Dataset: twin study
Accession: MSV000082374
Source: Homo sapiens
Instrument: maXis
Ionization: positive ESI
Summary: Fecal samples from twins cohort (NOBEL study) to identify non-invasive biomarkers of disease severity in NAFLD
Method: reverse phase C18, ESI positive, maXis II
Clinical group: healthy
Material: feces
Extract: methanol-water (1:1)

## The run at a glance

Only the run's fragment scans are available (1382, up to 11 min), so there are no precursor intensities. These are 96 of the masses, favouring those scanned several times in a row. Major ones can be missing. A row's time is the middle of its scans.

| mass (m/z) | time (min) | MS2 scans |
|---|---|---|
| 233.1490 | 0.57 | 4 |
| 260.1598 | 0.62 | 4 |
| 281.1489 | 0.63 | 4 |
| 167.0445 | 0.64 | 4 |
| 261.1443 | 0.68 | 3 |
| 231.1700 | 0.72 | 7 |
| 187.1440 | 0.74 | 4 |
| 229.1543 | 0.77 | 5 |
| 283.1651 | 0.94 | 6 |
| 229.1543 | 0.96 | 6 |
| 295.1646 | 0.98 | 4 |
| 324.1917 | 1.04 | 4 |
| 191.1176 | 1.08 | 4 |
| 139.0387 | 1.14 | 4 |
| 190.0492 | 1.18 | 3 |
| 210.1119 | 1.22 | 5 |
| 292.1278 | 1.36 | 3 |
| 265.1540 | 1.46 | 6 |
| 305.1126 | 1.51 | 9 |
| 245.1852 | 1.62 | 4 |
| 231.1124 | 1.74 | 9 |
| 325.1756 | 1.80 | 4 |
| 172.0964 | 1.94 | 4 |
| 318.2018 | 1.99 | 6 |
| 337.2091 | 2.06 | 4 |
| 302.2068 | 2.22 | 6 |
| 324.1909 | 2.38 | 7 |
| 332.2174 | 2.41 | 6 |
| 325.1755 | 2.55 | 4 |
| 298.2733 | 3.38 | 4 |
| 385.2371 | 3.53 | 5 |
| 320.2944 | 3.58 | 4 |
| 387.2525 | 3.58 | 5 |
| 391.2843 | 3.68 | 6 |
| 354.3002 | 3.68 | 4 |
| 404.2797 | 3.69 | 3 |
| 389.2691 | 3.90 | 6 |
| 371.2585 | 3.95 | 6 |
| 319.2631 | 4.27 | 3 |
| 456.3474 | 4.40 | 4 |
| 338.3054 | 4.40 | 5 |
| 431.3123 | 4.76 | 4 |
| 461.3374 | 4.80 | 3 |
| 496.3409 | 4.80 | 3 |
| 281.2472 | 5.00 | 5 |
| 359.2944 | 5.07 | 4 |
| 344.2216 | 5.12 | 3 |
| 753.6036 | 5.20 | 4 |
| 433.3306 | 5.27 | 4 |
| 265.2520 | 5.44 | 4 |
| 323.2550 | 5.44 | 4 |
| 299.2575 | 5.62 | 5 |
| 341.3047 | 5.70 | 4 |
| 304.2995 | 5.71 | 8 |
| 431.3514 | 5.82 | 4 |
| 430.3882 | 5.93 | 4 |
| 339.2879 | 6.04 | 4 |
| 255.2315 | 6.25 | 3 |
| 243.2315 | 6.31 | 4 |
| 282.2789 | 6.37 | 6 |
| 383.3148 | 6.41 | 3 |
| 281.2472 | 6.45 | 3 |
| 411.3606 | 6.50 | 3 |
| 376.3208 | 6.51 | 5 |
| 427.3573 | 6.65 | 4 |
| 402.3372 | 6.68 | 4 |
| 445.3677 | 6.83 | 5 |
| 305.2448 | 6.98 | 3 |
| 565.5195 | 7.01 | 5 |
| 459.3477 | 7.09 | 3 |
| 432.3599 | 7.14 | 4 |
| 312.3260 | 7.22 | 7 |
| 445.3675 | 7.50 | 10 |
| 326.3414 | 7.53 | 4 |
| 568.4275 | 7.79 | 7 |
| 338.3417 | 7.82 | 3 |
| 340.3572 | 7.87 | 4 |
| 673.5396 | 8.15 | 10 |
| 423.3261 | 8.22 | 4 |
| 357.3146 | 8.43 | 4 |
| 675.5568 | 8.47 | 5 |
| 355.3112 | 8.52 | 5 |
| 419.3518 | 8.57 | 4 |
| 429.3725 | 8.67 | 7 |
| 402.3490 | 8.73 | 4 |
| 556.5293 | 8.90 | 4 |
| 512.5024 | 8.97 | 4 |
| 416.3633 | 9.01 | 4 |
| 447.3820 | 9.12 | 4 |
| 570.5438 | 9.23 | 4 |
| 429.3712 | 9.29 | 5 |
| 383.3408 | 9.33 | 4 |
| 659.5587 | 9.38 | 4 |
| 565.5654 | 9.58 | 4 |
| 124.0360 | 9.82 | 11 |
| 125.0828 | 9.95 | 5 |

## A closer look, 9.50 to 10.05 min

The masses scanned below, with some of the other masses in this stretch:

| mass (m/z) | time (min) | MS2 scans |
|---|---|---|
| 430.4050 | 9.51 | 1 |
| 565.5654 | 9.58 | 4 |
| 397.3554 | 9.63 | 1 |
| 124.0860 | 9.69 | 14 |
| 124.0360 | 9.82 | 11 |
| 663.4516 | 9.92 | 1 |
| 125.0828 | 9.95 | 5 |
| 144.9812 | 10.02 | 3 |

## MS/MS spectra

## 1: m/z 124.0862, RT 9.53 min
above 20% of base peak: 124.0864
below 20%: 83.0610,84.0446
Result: The ion is C6H10N3+. This scan alone may not settle the call.
Peaks: 83.0610: C4H7N2+ (C2H3N lost) | 124.0864: C6H10N3+ (precursor)

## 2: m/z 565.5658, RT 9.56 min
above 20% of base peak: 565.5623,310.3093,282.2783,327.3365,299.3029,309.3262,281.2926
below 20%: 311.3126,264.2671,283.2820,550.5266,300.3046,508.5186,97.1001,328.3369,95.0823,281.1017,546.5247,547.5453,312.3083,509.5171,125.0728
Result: [M+H]+ of C36H72N2O2; probably N-[2-(hexadecanoylamino)ethyl]octadecanamide, CCCCCCCCCCCCCCCCCC(=O)NCCNC(=O)CCCCCCCCCCCCCCC or a near isomer.
Peaks: 97.1001: C7H13+ | 264.2671: C18H34N+ | 281.2926: C18H37N2+ | 282.2783: C18H36NO+ | 309.3262: C20H41N2+ | 310.3093: C20H40NO+ | 327.3365: C20H43N2O+ | 565.5623: C36H73N2O2+ (precursor)

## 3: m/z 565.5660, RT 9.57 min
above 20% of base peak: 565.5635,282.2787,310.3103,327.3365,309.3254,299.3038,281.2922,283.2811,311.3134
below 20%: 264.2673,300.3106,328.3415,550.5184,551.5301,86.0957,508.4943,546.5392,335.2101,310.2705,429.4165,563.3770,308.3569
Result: [M+H]+ of C36H72N2O2; probably N-[2-(hexadecanoylamino)ethyl]octadecanamide, CCCCCCCCCCCCCCCCCC(=O)NCCNC(=O)CCCCCCCCCCCCCCC or a near isomer.
Peaks: 86.0957: C5H12N+ | 264.2673: C18H34N+ | 282.2787: C18H36NO+ | 299.3038: C18H39N2O+ | 309.3254: C20H41N2+ | 310.3103: C20H40NO+ | 327.3365: C20H43N2O+ | 565.5635: C36H73N2O2+ (precursor)

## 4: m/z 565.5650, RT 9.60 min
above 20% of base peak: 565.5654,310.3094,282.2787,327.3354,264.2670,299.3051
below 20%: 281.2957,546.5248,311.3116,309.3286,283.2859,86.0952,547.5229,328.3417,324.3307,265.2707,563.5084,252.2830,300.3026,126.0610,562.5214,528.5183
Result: [M+H]+ of C36H72N2O2; a weak lead is N-[2-(hexadecanoylamino)ethyl]octadecanamide, CCCCCCCCCCCCCCCCCC(=O)NCCNC(=O)CCCCCCCCCCCCCCC or something close to it.
Peaks: 86.0952: C5H12N+ | 264.2670: C18H34N+ | 281.2957: C18H37N2+ | 282.2787: C18H36NO+ | 299.3051: C18H39N2O+ | 310.3094: C20H40NO+ | 327.3354: C20H43N2O+ | 565.5654: C36H73N2O2+ (precursor)

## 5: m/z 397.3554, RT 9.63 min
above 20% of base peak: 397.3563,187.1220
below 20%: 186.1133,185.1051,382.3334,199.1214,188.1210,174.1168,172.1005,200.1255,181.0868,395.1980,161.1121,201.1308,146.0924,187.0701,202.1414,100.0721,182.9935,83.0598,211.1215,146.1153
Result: Best ion formula, uncertain: C27H45N2+. This scan alone may not settle the call.
Peaks: 83.0598: C4H7N2+ | 187.1220: C12H15N2+ | 199.1214: C13H15N2+ (C14H30 lost) | 382.3334: C26H42N2+• | 397.3563: C27H45N2+ (precursor)

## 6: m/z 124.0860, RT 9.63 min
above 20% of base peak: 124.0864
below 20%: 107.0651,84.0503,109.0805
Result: Best ion formula, uncertain: C6H10N3+. This scan alone may not settle the call.

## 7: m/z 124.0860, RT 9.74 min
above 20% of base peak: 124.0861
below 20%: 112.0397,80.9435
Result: Best ion formula, uncertain: C6H10N3+. This scan alone may not settle the call.

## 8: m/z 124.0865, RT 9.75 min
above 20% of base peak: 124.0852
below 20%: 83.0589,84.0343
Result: The ion is C6H10N3+. This scan alone may not settle the call.

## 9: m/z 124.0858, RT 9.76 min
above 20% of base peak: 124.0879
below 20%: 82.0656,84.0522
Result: C6H10N3+; most likely C6H9N3 as [M+H]+. No structure assigned. This scan alone may not settle the call.
Chance of each structure for C6H9N3 [M+H]+: 4-imino-3-azabicyclo[3.2.0]hept-2-en-2-amine, N=C1N=C(N)C2CCC12: 9% | 2-amino-4,6-dimethylpyrimidine, Cc1cc(C)nc(N)n1: 6% | not listed: 85%
Peaks: 82.0656: C5H8N+ (CH2N2 lost) | 124.0879: C6H10N3+ (precursor)

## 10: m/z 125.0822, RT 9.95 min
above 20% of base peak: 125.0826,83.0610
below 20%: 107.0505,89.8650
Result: C5H9N4+; most likely C5H8N4 as [M+H]+. No structure assigned.
Chance of each structure for C5H8N4 [M+H]+: 4-methylpyrazole-1-carboximidamide, Cc1cnn(C(=N)N)c1: 6% | 2H-pyrimidine-1-carboximidamide, N=C(N)N1C=CC=NC1: 3% | 3-methylpyrazole-1-carboximidamide, Cc1ccn(C(=N)N)n1: 3% | 1-cyano-1-prop-2-enylguanidine, C=CCN(C#N)C(=N)N: 3% | not listed: 85%
Peaks: 83.0610: C4H7N2+ (CH2N2 lost) | 125.0826: C5H9N4+ (precursor)

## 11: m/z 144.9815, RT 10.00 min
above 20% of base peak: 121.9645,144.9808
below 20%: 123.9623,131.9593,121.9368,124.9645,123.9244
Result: Reads as inorganic or metal-containing ion.

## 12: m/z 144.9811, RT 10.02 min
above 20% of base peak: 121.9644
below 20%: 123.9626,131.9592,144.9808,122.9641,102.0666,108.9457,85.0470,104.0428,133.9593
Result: Reads as inorganic or metal-containing ion.

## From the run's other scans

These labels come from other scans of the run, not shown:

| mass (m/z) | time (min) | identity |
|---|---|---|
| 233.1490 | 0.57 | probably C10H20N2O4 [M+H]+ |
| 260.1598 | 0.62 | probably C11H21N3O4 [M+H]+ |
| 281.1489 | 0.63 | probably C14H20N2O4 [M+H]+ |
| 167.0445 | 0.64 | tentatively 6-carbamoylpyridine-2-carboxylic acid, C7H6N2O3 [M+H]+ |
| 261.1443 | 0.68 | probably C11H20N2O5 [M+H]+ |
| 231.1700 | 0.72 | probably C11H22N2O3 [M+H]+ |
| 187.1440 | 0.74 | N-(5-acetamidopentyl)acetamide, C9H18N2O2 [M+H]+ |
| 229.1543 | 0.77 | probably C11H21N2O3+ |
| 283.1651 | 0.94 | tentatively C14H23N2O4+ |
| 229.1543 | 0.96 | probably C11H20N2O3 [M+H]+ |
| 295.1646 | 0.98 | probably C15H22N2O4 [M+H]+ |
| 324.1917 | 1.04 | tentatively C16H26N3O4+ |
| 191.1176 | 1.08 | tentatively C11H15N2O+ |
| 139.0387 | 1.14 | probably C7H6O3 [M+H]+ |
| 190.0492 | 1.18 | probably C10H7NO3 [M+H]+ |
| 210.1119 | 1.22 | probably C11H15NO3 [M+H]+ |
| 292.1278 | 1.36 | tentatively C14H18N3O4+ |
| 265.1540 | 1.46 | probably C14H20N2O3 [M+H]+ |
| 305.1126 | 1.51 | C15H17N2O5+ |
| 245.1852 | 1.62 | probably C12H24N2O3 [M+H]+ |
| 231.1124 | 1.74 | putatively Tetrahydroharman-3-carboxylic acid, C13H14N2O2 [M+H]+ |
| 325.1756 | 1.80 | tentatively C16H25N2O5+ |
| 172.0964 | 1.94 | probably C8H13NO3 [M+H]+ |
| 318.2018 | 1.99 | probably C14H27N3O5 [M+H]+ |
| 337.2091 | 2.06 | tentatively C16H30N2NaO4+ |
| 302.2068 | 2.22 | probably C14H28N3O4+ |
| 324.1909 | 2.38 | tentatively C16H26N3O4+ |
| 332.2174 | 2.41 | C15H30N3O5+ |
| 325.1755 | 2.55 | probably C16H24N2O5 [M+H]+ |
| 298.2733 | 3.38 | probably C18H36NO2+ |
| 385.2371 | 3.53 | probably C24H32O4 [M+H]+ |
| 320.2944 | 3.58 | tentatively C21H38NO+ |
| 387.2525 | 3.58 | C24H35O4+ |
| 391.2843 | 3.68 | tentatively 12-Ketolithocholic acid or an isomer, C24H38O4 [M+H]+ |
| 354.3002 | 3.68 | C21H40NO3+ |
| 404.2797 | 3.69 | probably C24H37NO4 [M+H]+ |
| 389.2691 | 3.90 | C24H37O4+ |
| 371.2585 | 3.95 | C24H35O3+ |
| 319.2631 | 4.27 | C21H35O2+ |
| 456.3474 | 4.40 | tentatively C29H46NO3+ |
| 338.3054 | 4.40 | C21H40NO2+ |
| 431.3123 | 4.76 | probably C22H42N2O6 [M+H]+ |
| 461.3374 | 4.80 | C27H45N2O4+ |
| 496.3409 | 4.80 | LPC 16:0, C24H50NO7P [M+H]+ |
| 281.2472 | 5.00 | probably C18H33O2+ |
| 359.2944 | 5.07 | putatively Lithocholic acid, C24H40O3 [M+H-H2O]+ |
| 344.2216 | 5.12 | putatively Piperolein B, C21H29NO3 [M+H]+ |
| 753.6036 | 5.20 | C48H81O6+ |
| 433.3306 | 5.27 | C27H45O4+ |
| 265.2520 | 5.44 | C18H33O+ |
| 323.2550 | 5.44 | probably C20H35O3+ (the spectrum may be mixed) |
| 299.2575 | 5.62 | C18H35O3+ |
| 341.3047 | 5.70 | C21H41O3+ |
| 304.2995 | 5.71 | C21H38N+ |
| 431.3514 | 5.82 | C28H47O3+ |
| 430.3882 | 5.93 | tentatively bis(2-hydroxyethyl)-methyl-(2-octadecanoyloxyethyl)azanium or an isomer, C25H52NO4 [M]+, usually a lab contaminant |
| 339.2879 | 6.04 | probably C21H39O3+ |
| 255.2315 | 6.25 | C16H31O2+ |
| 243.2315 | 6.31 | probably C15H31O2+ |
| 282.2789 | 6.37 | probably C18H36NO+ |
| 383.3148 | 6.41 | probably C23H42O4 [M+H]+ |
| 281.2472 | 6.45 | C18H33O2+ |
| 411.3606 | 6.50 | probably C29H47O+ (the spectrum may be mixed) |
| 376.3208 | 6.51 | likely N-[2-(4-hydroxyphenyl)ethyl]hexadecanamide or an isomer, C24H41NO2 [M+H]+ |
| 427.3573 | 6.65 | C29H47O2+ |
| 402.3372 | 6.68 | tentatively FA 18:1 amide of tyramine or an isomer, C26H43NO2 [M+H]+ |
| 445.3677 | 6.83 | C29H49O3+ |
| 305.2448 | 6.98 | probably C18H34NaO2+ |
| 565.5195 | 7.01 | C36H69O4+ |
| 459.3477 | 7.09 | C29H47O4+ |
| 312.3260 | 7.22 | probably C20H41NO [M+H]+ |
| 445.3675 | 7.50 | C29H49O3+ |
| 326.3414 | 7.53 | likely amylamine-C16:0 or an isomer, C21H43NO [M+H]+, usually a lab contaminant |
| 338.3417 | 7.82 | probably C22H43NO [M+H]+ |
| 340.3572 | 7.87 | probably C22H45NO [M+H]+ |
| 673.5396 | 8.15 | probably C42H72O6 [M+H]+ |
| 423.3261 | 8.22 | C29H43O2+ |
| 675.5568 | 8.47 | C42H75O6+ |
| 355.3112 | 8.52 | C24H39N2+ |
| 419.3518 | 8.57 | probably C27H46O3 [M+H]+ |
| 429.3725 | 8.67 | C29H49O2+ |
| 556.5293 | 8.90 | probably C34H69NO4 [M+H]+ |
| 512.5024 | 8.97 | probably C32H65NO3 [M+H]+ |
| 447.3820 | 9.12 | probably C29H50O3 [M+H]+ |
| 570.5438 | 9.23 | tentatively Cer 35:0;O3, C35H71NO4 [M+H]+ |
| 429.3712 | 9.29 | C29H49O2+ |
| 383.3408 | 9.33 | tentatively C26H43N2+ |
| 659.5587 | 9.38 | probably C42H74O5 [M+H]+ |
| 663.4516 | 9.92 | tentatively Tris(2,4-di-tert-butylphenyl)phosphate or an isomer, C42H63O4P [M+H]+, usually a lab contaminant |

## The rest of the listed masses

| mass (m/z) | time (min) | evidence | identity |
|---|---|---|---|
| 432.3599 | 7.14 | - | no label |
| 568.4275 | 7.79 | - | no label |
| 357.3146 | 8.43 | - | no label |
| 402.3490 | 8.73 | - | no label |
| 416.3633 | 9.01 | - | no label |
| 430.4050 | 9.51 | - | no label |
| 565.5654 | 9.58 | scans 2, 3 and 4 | likely N-[2-(hexadecanoylamino)ethyl]octadecanamide or an isomer, C36H72N2O2 [M+H]+, usually a lab contaminant |
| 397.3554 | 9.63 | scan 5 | tentatively C27H45N2+ |
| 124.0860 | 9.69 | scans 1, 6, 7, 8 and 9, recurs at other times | probably C6H9N3 [M+H]+ (perhaps background, or a peak's tail) |
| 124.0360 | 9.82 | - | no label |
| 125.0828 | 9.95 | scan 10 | probably C5H8N4 [M+H]+ |
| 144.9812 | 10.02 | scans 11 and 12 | probably an inorganic or metal-containing ion |